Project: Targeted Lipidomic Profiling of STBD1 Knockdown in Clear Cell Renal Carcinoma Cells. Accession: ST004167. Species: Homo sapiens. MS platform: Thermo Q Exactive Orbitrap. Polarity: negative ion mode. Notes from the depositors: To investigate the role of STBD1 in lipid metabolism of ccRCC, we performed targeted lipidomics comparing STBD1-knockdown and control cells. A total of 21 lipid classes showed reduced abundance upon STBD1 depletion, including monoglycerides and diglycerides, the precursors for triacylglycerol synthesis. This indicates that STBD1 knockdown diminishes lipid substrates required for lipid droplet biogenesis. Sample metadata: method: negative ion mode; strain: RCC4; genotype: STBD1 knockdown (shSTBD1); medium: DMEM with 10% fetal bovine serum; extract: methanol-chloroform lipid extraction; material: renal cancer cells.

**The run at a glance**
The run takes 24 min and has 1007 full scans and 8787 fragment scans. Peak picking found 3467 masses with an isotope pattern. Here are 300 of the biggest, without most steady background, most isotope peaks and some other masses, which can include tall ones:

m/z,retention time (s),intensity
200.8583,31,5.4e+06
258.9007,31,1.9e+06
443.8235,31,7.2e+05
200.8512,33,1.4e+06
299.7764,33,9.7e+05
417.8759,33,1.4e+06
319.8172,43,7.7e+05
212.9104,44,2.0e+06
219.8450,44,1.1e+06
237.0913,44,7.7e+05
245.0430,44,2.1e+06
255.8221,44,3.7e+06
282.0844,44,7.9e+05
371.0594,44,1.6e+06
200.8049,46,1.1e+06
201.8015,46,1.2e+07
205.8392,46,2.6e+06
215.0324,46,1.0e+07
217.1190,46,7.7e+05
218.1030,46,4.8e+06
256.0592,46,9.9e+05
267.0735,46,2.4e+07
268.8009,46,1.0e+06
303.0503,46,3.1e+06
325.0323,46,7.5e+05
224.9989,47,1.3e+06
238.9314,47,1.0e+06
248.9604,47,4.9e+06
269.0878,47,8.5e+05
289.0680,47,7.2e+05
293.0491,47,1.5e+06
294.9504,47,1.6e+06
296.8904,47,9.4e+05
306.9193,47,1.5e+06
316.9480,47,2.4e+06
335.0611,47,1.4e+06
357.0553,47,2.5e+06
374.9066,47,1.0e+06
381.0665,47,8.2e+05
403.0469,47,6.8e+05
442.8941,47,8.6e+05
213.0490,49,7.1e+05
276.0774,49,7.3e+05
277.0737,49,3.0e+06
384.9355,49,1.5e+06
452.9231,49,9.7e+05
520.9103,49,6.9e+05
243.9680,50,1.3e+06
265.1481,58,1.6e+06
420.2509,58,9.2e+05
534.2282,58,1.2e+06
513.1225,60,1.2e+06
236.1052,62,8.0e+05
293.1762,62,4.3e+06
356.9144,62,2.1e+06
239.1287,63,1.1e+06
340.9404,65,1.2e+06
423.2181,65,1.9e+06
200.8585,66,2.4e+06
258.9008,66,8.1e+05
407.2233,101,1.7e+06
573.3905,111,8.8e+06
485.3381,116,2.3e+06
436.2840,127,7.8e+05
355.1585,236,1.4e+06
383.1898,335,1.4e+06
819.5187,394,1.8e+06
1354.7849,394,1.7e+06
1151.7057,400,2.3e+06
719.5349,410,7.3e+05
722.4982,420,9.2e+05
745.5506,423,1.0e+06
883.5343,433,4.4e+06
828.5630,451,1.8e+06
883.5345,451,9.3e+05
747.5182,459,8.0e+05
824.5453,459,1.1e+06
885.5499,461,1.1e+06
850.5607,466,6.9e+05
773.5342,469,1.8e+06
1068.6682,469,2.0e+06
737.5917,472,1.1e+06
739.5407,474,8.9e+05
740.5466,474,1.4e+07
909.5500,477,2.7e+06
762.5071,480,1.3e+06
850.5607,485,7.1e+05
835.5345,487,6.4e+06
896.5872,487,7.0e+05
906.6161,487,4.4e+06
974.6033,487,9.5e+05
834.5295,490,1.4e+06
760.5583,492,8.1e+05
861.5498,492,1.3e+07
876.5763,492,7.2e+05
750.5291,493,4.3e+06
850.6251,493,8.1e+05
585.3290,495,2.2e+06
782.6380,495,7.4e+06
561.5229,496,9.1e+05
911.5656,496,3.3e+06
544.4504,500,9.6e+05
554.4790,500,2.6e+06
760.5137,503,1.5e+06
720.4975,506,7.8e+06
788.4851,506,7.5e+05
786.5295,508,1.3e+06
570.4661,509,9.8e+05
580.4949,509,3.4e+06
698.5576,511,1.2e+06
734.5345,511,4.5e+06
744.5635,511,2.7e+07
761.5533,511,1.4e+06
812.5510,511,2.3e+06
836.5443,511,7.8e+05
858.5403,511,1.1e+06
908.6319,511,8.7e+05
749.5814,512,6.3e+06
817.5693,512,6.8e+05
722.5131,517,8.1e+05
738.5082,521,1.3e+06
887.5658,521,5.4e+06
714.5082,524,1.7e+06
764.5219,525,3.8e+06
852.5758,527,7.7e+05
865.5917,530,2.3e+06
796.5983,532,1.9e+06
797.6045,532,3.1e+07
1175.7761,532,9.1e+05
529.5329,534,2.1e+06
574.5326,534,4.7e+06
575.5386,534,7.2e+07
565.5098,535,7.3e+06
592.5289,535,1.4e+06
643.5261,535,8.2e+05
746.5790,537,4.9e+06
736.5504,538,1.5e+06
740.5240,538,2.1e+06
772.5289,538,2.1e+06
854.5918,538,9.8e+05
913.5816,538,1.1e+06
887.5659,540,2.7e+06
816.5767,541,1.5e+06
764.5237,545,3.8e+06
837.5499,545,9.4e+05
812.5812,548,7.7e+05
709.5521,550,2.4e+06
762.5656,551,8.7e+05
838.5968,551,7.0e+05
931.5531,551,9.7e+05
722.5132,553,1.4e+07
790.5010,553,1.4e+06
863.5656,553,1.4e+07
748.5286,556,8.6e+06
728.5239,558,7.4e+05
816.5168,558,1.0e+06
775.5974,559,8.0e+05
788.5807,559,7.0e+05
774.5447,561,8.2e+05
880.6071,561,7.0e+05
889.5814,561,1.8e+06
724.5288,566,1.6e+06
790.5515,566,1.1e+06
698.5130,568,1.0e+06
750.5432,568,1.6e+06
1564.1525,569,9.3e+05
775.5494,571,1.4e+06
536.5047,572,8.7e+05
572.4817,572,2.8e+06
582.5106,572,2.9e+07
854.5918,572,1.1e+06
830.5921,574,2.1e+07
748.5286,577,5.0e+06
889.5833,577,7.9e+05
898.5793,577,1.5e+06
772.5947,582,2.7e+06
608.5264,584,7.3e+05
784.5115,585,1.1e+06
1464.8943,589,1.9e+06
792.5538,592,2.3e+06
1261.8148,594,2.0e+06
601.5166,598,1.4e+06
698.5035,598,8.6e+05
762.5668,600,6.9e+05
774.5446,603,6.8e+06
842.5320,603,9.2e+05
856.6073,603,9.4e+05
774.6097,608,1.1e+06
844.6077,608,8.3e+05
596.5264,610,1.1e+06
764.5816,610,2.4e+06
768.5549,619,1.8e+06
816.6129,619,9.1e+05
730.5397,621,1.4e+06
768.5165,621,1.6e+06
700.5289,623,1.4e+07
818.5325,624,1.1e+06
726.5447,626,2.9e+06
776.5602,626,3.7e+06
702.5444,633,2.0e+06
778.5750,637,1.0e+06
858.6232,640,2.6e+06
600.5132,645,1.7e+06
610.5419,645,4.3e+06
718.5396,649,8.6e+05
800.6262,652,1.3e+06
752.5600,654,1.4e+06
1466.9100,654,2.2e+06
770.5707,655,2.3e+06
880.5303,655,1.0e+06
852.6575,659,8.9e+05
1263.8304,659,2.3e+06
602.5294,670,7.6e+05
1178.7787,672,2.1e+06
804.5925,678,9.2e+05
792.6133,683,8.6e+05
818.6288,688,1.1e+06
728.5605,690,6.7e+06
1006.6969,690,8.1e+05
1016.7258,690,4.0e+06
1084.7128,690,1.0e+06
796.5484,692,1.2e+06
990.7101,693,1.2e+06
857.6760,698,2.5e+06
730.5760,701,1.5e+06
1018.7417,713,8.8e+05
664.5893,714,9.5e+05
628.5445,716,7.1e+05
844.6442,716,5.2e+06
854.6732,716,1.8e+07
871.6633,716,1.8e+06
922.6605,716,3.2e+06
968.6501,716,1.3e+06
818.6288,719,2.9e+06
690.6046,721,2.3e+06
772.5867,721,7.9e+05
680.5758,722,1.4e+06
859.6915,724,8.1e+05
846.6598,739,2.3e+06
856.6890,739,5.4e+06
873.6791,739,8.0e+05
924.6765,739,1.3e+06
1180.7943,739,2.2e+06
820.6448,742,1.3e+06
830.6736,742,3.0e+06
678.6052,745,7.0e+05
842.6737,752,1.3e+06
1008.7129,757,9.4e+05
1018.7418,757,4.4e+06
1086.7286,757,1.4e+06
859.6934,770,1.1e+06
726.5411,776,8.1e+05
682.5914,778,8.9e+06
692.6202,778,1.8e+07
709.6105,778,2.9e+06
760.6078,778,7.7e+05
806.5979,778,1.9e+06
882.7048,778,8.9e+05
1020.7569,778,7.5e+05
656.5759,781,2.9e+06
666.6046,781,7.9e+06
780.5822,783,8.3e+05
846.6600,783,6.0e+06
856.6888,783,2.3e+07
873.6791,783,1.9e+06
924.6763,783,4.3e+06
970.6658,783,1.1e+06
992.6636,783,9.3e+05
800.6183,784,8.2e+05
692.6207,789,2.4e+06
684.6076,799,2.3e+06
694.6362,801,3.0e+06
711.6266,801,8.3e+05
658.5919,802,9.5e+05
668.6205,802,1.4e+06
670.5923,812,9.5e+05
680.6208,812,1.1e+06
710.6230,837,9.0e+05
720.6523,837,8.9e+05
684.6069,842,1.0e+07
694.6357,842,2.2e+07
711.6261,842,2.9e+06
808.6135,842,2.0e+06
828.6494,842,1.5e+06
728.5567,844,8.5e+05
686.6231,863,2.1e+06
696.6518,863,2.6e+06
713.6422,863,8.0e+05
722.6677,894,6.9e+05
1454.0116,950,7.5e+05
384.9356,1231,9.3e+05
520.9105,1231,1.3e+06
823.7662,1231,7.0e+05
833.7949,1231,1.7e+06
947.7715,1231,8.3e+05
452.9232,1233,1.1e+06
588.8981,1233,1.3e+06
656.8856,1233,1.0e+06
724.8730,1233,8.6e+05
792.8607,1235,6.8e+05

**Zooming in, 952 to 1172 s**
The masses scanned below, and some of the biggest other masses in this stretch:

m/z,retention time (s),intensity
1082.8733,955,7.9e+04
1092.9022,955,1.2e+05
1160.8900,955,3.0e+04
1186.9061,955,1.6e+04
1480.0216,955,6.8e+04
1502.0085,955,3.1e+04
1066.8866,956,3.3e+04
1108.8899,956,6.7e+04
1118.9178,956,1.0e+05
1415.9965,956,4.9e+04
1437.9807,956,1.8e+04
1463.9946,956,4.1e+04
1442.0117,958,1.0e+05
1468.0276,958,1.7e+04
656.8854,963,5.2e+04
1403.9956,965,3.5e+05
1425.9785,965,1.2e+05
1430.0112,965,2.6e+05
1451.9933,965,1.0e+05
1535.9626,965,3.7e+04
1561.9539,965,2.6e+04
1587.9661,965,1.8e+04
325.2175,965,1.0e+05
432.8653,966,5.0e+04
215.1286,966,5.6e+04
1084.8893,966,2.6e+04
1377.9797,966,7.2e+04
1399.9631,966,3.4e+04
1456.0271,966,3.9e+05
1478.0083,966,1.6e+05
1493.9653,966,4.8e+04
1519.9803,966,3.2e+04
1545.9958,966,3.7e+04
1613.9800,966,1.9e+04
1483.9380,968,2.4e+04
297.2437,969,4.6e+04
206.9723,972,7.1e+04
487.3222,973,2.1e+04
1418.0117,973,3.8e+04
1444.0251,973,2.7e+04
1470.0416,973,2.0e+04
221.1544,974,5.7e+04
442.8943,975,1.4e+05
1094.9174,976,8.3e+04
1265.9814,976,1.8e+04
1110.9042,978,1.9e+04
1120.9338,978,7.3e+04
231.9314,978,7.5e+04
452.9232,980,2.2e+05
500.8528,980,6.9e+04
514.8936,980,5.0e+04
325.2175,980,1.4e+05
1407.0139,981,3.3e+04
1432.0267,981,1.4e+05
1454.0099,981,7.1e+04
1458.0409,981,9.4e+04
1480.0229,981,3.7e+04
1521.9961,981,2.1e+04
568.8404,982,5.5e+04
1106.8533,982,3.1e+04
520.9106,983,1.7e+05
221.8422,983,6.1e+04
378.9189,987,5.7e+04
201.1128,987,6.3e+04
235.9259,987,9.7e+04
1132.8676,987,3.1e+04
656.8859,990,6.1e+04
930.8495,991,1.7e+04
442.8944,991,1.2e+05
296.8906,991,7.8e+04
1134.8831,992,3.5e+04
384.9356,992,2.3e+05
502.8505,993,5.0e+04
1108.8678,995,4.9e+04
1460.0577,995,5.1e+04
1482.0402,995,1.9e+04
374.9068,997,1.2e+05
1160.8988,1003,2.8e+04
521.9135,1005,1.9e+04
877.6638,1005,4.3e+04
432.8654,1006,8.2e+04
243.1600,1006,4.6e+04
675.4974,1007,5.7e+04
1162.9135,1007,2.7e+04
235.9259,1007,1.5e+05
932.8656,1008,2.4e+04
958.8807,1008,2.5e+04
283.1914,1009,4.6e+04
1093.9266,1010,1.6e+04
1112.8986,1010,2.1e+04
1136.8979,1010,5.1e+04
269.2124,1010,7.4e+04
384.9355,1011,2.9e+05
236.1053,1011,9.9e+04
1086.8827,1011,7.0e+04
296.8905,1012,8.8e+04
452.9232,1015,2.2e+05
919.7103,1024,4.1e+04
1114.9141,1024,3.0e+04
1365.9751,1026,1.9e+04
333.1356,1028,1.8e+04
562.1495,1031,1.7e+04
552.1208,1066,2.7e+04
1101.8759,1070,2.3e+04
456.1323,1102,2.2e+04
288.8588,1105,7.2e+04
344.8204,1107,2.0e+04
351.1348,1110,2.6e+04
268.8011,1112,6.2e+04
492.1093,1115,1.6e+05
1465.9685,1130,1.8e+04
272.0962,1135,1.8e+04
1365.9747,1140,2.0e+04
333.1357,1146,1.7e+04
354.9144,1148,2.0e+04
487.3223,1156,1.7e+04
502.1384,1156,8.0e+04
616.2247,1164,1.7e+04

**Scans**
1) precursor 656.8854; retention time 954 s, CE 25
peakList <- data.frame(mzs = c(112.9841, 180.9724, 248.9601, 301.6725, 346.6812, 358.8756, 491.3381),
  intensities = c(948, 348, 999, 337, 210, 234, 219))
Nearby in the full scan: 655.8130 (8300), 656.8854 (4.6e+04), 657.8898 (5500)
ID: Reads as inorganic or metal-containing ion. Estimated probability 0.80.

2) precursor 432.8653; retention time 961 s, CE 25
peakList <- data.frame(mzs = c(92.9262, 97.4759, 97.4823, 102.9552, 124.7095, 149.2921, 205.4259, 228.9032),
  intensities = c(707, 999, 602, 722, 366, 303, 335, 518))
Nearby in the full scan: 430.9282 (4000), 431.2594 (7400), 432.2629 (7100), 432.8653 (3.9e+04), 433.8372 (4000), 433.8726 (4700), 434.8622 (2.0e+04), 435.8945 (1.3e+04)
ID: Reads as inorganic or metal-containing ion. Estimated probability 0.80.

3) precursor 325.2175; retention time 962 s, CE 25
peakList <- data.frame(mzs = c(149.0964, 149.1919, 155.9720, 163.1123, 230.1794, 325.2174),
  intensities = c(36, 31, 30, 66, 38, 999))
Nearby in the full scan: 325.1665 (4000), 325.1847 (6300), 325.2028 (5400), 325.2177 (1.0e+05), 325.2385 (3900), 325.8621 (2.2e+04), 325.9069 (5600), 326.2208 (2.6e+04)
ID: Likely formula C22H30O2 ([M-H]-, ion C22H29O2-). Estimated probability 0.74.
Peak formulas, by exact mass:
- 149.0964 C10H13O-
- 163.1123 C11H15O-
- 325.2174 C22H29O2- (precursor)

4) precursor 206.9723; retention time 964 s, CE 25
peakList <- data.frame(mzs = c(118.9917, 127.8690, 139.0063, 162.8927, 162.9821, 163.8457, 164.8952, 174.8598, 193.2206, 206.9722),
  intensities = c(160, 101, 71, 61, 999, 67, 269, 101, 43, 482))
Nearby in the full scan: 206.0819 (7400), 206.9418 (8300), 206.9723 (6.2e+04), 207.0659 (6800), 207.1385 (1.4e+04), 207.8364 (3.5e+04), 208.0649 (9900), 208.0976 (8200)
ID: Reads as inorganic or metal-containing ion. Estimated probability 0.80.

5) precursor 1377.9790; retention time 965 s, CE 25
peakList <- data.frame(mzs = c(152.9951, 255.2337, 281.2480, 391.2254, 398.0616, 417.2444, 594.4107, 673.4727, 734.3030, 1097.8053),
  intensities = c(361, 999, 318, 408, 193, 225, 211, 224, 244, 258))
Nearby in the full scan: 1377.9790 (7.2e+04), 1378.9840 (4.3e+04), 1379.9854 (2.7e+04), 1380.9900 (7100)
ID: A weak lead: CL 66:1, C75H144O17P2, [M-H]-. This scan alone may not settle the call. Estimated probability 0.66.
Peak formulas, by exact mass:
- 152.9951 C3H6O5P-
- 255.2337 C16H31O2-
- 281.2480 C18H33O2-
- 391.2254 C19H36O6P-
- 398.0616 C13H19O12P-•
- 417.2444 C28H33O3-

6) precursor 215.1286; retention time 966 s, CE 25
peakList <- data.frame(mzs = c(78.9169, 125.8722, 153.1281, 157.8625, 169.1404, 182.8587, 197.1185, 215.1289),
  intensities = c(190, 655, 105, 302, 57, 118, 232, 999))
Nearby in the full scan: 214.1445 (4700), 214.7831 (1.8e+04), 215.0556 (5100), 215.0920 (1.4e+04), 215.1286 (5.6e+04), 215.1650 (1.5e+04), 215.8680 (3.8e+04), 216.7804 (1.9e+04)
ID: Ion formula probably C11H19O4-. This scan alone may not settle the call.

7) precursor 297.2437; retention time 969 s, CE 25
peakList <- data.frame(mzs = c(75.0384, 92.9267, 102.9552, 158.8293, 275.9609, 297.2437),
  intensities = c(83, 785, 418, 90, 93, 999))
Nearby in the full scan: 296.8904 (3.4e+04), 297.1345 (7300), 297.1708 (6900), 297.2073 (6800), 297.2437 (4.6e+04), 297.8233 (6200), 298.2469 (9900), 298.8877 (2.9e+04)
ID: Ion formula probably C18H33O3-. Much of the strong signal is not assigned to this ion. The spectrum may be mixed.

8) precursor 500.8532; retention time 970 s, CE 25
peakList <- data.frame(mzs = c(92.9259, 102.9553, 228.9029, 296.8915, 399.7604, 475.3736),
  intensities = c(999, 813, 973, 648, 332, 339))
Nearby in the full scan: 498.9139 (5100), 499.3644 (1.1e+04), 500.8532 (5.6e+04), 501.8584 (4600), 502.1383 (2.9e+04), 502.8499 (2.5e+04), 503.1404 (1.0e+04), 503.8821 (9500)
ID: Reads as inorganic or metal-containing ion. Estimated probability 0.80.

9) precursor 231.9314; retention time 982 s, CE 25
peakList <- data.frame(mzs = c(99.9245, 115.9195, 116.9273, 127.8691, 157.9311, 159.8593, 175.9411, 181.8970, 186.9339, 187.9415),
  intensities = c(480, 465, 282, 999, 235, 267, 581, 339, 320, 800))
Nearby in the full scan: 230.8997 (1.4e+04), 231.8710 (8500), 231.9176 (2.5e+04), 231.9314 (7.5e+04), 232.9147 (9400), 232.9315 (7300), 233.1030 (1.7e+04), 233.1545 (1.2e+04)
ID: Reads as inorganic or metal-containing ion. Estimated probability 0.80.

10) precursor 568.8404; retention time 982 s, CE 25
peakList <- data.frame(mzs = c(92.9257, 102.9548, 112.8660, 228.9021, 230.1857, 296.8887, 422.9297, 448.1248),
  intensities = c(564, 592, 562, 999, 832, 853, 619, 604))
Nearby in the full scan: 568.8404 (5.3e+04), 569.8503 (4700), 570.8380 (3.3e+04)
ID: Reads as inorganic or metal-containing ion. Estimated probability 0.80.

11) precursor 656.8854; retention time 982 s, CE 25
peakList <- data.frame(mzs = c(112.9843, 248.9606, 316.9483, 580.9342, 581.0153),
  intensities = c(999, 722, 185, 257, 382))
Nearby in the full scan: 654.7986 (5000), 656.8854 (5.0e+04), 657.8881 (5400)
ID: Reads as inorganic or metal-containing ion. Estimated probability 0.65.

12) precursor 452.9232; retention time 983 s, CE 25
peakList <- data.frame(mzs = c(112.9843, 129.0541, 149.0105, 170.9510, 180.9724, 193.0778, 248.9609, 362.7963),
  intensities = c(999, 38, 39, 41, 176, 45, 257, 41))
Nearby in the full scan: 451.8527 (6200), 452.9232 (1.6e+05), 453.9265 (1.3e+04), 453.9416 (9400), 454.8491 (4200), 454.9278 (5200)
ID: Reads as inorganic or metal-containing ion. Estimated probability 0.80.

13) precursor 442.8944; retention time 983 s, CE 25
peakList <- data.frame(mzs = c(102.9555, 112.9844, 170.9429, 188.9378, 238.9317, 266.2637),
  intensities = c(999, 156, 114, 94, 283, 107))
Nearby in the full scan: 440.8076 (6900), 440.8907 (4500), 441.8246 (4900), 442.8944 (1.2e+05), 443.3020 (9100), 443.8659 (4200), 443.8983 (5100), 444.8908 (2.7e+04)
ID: Reads as inorganic or metal-containing ion. Estimated probability 0.80.

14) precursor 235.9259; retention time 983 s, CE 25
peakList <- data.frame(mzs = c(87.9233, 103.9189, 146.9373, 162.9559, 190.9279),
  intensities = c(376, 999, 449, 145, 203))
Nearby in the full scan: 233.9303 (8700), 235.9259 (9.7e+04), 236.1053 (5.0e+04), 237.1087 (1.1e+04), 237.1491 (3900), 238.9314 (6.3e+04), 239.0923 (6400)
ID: Reads as inorganic or metal-containing ion. Estimated probability 0.65.

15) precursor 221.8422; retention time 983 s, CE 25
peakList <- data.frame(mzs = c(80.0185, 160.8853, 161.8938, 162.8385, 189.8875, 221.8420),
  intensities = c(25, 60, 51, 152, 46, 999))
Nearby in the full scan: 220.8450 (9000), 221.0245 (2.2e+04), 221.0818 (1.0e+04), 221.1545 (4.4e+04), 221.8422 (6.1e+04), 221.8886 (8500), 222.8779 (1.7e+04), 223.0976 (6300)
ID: Reads as inorganic or metal-containing ion. Estimated probability 0.80.

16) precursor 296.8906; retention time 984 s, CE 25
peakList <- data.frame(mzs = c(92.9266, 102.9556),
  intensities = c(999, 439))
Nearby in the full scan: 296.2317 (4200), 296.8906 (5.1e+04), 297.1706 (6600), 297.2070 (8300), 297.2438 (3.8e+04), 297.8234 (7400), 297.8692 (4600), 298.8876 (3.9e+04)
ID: Reads as salt cluster ion (C3H3O6Cl2Na4-). This scan alone may not settle the call. Estimated probability 0.92. The spectrum may be mixed.

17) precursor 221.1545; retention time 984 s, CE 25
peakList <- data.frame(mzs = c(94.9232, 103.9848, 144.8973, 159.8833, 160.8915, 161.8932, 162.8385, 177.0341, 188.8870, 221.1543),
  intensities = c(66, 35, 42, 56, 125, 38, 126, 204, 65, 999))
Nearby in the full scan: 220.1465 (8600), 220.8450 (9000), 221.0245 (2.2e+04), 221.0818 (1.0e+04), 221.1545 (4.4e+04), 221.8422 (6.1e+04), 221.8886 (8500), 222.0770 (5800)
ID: Reads as inorganic or metal-containing ion. This scan alone may not settle the call. Estimated probability 0.78. The spectrum may be mixed.

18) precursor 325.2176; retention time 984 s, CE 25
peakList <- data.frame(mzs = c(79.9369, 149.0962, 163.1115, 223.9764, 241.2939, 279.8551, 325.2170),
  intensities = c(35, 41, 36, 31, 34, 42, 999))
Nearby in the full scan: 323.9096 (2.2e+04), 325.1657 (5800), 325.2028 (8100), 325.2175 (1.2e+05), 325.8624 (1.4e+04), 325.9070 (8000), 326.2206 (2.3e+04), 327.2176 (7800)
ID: Ion formula C22H29O2-; adduct and structure open. This scan alone may not settle the call.

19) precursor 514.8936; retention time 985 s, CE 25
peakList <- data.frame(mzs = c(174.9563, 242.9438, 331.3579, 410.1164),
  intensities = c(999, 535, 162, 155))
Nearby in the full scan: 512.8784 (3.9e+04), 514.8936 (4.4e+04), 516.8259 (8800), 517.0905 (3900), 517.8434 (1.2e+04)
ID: Reads as inorganic or metal-containing ion. Estimated probability 0.65.

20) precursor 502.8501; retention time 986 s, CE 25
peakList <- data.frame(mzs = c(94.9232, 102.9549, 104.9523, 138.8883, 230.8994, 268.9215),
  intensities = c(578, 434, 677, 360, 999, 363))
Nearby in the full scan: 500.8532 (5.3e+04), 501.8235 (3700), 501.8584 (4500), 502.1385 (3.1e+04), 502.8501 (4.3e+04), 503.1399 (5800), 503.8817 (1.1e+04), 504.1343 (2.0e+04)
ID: Reads as inorganic or metal-containing ion. Estimated probability 0.80.

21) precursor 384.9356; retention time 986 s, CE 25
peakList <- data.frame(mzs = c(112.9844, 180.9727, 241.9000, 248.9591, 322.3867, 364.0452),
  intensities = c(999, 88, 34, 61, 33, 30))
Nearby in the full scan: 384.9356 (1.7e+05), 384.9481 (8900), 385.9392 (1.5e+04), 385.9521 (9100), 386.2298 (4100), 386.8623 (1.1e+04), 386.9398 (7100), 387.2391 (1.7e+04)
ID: Reads as salt cluster ion (C6O6F9Na2-). Estimated probability 0.96.

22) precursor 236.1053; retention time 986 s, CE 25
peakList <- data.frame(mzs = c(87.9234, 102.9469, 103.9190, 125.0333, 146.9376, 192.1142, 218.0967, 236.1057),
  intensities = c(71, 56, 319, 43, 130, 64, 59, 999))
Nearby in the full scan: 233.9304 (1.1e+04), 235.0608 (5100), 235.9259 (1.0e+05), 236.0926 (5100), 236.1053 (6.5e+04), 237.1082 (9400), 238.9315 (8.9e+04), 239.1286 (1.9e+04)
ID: Reads as inorganic or metal-containing ion. Estimated probability 0.80. The spectrum may be mixed.

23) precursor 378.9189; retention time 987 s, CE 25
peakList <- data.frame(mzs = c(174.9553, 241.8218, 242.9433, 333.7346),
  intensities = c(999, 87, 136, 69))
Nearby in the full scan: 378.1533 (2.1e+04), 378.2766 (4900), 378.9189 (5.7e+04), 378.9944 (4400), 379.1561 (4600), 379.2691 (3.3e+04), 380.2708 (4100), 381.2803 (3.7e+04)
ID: Reads as inorganic or metal-containing ion. Estimated probability 0.65.

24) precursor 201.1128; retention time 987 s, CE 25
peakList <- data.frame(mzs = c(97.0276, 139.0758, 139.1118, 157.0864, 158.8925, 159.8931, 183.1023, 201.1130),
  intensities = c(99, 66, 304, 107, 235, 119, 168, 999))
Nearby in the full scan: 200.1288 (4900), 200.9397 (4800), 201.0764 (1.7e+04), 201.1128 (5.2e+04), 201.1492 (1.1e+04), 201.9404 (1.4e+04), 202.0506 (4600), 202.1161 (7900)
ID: [M-H]- of C10H18O4; a weak lead is Sebacic acid, O=C(O)CCCCCCCCC(=O)O or something close to it. This scan alone may not settle the call. Estimated probability 0.55.
Structure candidates for C10H18O4 [M-H]-, most likely first:
- Sebacic acid, O=C(O)CCCCCCCCC(=O)O: 39%
- none of these: 61%
Peak formulas, by exact mass:
- 139.0758 C8H11O2- loss of C2H6O2
- 139.1118 C9H15O- loss of CH2O3
- 157.0864 C8H13O3- loss of C2H4O
- 183.1023 C10H15O3- loss of H2O
- 201.1130 C10H17O4- (precursor)

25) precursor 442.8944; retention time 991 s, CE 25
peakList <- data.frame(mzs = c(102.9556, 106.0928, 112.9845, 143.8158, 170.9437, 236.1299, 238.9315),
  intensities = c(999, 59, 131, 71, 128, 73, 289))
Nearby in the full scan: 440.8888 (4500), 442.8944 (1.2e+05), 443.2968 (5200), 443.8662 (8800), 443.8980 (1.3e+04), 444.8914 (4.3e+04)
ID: Reads as inorganic or metal-containing ion. Estimated probability 0.80.

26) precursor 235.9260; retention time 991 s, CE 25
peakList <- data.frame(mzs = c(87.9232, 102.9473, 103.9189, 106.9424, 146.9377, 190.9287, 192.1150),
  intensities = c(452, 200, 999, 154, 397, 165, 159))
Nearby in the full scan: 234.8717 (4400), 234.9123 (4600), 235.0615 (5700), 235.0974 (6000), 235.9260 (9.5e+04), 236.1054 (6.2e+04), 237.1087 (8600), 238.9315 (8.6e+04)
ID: Reads as inorganic or metal-containing ion. Estimated probability 0.80.

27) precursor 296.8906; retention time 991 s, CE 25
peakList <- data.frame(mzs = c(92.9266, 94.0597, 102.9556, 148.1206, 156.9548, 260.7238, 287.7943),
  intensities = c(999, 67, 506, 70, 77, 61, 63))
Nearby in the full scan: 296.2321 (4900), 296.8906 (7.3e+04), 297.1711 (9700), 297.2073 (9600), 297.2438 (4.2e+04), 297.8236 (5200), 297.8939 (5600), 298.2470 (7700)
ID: Reads as inorganic or metal-containing ion. Estimated probability 0.65.

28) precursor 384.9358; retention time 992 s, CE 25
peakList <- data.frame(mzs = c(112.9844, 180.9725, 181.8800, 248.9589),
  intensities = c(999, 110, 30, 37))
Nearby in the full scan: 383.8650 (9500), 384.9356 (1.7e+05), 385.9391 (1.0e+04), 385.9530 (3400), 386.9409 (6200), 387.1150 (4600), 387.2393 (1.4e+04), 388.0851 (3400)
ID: Reads as salt cluster ion (C6O6F9Na2-). Estimated probability 0.96.

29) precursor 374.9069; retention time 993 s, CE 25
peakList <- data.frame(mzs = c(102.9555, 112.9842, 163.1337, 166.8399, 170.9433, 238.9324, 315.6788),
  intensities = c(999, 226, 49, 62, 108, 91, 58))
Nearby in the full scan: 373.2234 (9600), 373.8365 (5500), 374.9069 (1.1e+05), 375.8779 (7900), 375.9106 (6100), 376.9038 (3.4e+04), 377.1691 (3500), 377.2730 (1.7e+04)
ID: Reads as salt cluster ion (C5H5O10ClNa5-). Estimated probability 0.97.

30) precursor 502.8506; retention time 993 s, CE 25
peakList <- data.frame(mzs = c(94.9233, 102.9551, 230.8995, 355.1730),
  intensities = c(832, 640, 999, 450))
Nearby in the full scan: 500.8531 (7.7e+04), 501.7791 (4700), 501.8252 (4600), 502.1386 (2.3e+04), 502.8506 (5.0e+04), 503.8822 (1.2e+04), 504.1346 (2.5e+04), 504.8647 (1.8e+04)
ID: Reads as inorganic or metal-containing ion. Estimated probability 0.80.

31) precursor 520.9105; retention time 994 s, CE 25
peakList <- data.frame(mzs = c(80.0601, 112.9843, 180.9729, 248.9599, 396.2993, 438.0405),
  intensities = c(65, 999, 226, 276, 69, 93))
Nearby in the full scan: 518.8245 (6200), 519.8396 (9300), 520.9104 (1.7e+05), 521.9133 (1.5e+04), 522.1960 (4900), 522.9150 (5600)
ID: Reads as inorganic or metal-containing ion. Estimated probability 0.80.

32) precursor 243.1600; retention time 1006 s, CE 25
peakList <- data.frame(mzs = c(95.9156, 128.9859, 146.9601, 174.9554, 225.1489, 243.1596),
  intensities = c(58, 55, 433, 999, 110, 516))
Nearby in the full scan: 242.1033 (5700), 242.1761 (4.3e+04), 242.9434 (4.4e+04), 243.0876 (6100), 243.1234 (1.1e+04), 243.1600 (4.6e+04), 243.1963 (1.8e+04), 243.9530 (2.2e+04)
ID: Ion formula probably C13H23O4-. Much of the strong signal is not assigned to this ion. The spectrum may be mixed.

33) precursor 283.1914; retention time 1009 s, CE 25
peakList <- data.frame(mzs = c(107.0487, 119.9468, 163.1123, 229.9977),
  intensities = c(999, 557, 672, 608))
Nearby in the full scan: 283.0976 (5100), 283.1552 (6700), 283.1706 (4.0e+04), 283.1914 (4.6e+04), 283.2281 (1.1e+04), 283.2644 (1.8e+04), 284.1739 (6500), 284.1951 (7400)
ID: Ion formula probably C16H27O4-. The spectrum may be mixed.

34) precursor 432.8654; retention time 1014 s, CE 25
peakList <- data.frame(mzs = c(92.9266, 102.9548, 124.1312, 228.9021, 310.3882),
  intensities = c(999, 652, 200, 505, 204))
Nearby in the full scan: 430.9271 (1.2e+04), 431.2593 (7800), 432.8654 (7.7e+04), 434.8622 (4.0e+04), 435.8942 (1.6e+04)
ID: Reads as inorganic or metal-containing ion. Estimated probability 0.65.

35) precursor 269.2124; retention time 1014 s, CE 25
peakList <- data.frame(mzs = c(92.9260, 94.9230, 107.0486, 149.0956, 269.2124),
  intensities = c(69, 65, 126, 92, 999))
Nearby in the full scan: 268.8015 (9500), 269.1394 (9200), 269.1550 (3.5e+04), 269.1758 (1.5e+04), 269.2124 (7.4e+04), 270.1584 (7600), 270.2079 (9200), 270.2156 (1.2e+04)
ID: Ion formula probably C16H29O3-. This scan alone may not settle the call.

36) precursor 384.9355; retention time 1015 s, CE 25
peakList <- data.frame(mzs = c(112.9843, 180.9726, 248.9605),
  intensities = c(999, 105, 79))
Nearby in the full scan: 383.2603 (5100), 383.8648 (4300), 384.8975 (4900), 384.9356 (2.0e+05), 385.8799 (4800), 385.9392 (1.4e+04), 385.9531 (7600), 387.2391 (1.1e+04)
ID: Reads as salt cluster ion (C6O6F9Na2-). Estimated probability 0.96.

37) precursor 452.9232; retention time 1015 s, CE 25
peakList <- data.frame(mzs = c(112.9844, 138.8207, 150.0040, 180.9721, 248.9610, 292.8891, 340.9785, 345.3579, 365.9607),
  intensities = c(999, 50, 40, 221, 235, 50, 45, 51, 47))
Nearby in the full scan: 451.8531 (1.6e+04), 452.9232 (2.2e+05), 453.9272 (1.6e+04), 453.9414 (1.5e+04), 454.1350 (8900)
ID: Reads as inorganic or metal-containing ion. Estimated probability 0.80.

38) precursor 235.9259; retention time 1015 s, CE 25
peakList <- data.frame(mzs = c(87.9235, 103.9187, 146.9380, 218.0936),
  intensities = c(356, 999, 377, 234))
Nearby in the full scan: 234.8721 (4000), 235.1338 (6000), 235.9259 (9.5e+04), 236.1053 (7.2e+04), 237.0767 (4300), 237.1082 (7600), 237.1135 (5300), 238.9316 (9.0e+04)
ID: Reads as inorganic or metal-containing ion. Estimated probability 0.65.

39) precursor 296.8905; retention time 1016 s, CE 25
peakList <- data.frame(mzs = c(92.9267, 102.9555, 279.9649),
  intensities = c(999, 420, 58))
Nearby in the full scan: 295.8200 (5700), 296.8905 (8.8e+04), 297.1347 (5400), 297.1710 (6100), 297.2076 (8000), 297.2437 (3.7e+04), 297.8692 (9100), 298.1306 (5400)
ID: Reads as salt cluster ion (C3H3O6Cl2Na4-). This scan alone may not settle the call. Estimated probability 0.93.

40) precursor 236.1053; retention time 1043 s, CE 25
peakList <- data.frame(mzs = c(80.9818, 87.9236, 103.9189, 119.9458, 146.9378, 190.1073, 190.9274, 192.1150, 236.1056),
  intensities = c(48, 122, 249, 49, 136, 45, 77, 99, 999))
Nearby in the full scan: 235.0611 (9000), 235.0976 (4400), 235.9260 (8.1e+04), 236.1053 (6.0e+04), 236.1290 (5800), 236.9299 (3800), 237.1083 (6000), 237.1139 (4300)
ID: Reads as inorganic or metal-containing ion. Estimated probability 0.80. The spectrum may be mixed.

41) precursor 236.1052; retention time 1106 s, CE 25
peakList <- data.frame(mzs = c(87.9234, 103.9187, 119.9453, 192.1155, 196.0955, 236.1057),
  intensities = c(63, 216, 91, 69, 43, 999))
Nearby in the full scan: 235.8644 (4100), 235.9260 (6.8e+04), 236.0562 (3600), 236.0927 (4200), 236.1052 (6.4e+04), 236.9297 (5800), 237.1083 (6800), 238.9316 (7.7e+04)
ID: Reads as inorganic or metal-containing ion. This scan alone may not settle the call. Estimated probability 0.78. The spectrum may be mixed.

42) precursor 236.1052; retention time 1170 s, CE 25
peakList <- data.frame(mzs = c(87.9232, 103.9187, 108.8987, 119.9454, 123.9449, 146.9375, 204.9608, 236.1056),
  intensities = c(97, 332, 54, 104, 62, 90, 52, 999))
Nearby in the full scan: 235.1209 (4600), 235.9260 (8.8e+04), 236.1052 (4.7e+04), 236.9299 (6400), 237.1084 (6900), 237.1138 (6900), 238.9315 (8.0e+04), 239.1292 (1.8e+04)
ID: Reads as inorganic or metal-containing ion. Estimated probability 0.80. The spectrum may be mixed.

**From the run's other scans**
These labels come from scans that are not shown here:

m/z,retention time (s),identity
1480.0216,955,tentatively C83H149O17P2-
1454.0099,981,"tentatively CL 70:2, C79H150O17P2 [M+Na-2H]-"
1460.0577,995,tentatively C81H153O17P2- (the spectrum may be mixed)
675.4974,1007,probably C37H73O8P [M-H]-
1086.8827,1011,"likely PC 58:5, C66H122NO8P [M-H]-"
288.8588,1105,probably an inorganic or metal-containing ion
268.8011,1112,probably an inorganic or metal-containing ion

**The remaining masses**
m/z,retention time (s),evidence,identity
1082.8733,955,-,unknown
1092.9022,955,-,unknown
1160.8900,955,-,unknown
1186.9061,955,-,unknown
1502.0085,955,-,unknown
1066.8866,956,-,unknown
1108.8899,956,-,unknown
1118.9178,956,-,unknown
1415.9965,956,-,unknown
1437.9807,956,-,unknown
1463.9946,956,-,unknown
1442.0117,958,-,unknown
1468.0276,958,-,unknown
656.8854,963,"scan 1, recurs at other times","probably an inorganic or metal-containing ion (perhaps background, or a peak's tail)"
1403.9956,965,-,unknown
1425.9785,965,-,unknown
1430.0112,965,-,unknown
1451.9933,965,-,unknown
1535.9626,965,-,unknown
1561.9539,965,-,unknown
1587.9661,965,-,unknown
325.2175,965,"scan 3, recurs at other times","probably C22H30O2 [M-H]- (perhaps background, or a peak's tail)"
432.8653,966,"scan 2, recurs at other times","probably an inorganic or metal-containing ion (perhaps background, or a peak's tail)"
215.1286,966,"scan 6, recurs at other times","tentatively C11H19O4- (perhaps background, or a peak's tail)"
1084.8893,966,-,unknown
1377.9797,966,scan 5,"tentatively CL 66:1, C75H144O17P2 [M-H]-"
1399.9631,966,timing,probably [M+Na-2H]- of the molecule that gives 1377.9797 (tentatively CL 66:1)
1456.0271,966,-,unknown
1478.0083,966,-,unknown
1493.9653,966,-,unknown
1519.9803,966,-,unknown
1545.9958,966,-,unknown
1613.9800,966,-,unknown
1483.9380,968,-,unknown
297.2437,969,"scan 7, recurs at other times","tentatively C18H33O3- (the spectrum may be mixed) (perhaps background, or a peak's tail)"
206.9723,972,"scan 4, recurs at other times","probably an inorganic or metal-containing ion (perhaps background, or a peak's tail)"
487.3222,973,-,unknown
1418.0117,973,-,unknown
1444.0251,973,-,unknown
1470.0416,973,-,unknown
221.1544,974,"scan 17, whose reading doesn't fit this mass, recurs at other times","unknown (perhaps background, or a peak's tail)"
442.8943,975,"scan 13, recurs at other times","probably an inorganic or metal-containing ion (perhaps background, or a peak's tail)"
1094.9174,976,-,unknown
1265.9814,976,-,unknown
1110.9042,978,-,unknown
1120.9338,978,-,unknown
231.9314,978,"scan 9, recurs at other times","probably an inorganic or metal-containing ion (perhaps background, or a peak's tail)"
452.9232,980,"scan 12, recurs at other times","probably an inorganic or metal-containing ion (perhaps background, or a peak's tail)"
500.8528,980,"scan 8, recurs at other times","probably an inorganic or metal-containing ion (perhaps background, or a peak's tail)"
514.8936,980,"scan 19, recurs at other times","probably an inorganic or metal-containing ion (perhaps background, or a peak's tail)"
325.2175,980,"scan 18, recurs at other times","probably C22H29O2- (perhaps background, or a peak's tail)"
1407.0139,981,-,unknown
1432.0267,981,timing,probably [M-H]- of the molecule that gives 1454.0099 (tentatively CL 70:2)
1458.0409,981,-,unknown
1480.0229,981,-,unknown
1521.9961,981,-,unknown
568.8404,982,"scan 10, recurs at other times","probably an inorganic or metal-containing ion (perhaps background, or a peak's tail)"
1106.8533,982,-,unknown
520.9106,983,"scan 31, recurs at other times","probably an inorganic or metal-containing ion (perhaps background, or a peak's tail)"
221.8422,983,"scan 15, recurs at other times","probably an inorganic or metal-containing ion (perhaps background, or a peak's tail)"
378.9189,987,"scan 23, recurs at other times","probably an inorganic or metal-containing ion (perhaps background, or a peak's tail)"
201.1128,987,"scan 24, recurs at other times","tentatively Sebacic acid or an isomer, C10H18O4 [M-H]- (perhaps background, or a peak's tail)"
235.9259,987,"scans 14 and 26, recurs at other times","probably an inorganic or metal-containing ion (perhaps background, or a peak's tail)"
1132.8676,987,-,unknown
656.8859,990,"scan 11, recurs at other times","probably an inorganic or metal-containing ion (perhaps background, or a peak's tail)"
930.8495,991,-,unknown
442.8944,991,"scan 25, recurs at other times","probably an inorganic or metal-containing ion (perhaps background, or a peak's tail)"
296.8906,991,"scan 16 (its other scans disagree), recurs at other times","probably a salt cluster ion (perhaps background, or a peak's tail)"
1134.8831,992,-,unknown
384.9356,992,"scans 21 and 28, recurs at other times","probably a salt cluster ion (perhaps background, or a peak's tail)"
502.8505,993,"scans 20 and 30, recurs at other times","probably an inorganic or metal-containing ion (perhaps background, or a peak's tail)"
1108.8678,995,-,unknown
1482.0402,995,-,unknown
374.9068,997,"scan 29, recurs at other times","probably a salt cluster ion (perhaps background, or a peak's tail)"
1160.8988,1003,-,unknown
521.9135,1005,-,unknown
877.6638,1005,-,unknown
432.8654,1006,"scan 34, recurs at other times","probably an inorganic or metal-containing ion (perhaps background, or a peak's tail)"
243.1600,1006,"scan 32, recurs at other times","tentatively C13H23O4- (the spectrum may be mixed) (perhaps background, or a peak's tail)"
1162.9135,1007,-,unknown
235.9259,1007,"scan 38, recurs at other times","probably an inorganic or metal-containing ion (perhaps background, or a peak's tail)"
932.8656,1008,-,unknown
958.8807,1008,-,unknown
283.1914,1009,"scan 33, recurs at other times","tentatively C16H27O4- (the spectrum may be mixed) (perhaps background, or a peak's tail)"
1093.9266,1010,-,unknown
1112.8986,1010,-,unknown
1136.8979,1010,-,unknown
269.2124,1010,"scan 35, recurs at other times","tentatively C16H29O3- (perhaps background, or a peak's tail)"
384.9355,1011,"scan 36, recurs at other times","probably a salt cluster ion (perhaps background, or a peak's tail)"
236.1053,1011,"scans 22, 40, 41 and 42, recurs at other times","probably an inorganic or metal-containing ion (perhaps background, or a peak's tail)"
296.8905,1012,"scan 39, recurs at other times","probably a salt cluster ion (perhaps background, or a peak's tail)"
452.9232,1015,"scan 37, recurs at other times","probably an inorganic or metal-containing ion (perhaps background, or a peak's tail)"
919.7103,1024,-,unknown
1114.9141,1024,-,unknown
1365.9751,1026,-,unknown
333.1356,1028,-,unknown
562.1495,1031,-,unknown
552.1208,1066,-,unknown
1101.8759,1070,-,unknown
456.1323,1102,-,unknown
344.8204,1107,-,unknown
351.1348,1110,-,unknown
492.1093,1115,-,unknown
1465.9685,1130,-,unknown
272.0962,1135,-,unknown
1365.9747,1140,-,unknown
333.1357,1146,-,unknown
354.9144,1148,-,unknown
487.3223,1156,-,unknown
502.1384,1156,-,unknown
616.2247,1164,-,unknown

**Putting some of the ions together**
- At 966 s, 2 masses probably come from one molecule, tentatively CL 66:1 (C75H144O17P2): 1377.9797 [M-H]- and 1399.9631 [M+Na-2H]-.
- At 981 s, 2 masses probably come from one molecule, tentatively CL 70:2 (C79H150O17P2): 1454.0099 [M+Na-2H]- and 1432.0267 [M-H]-.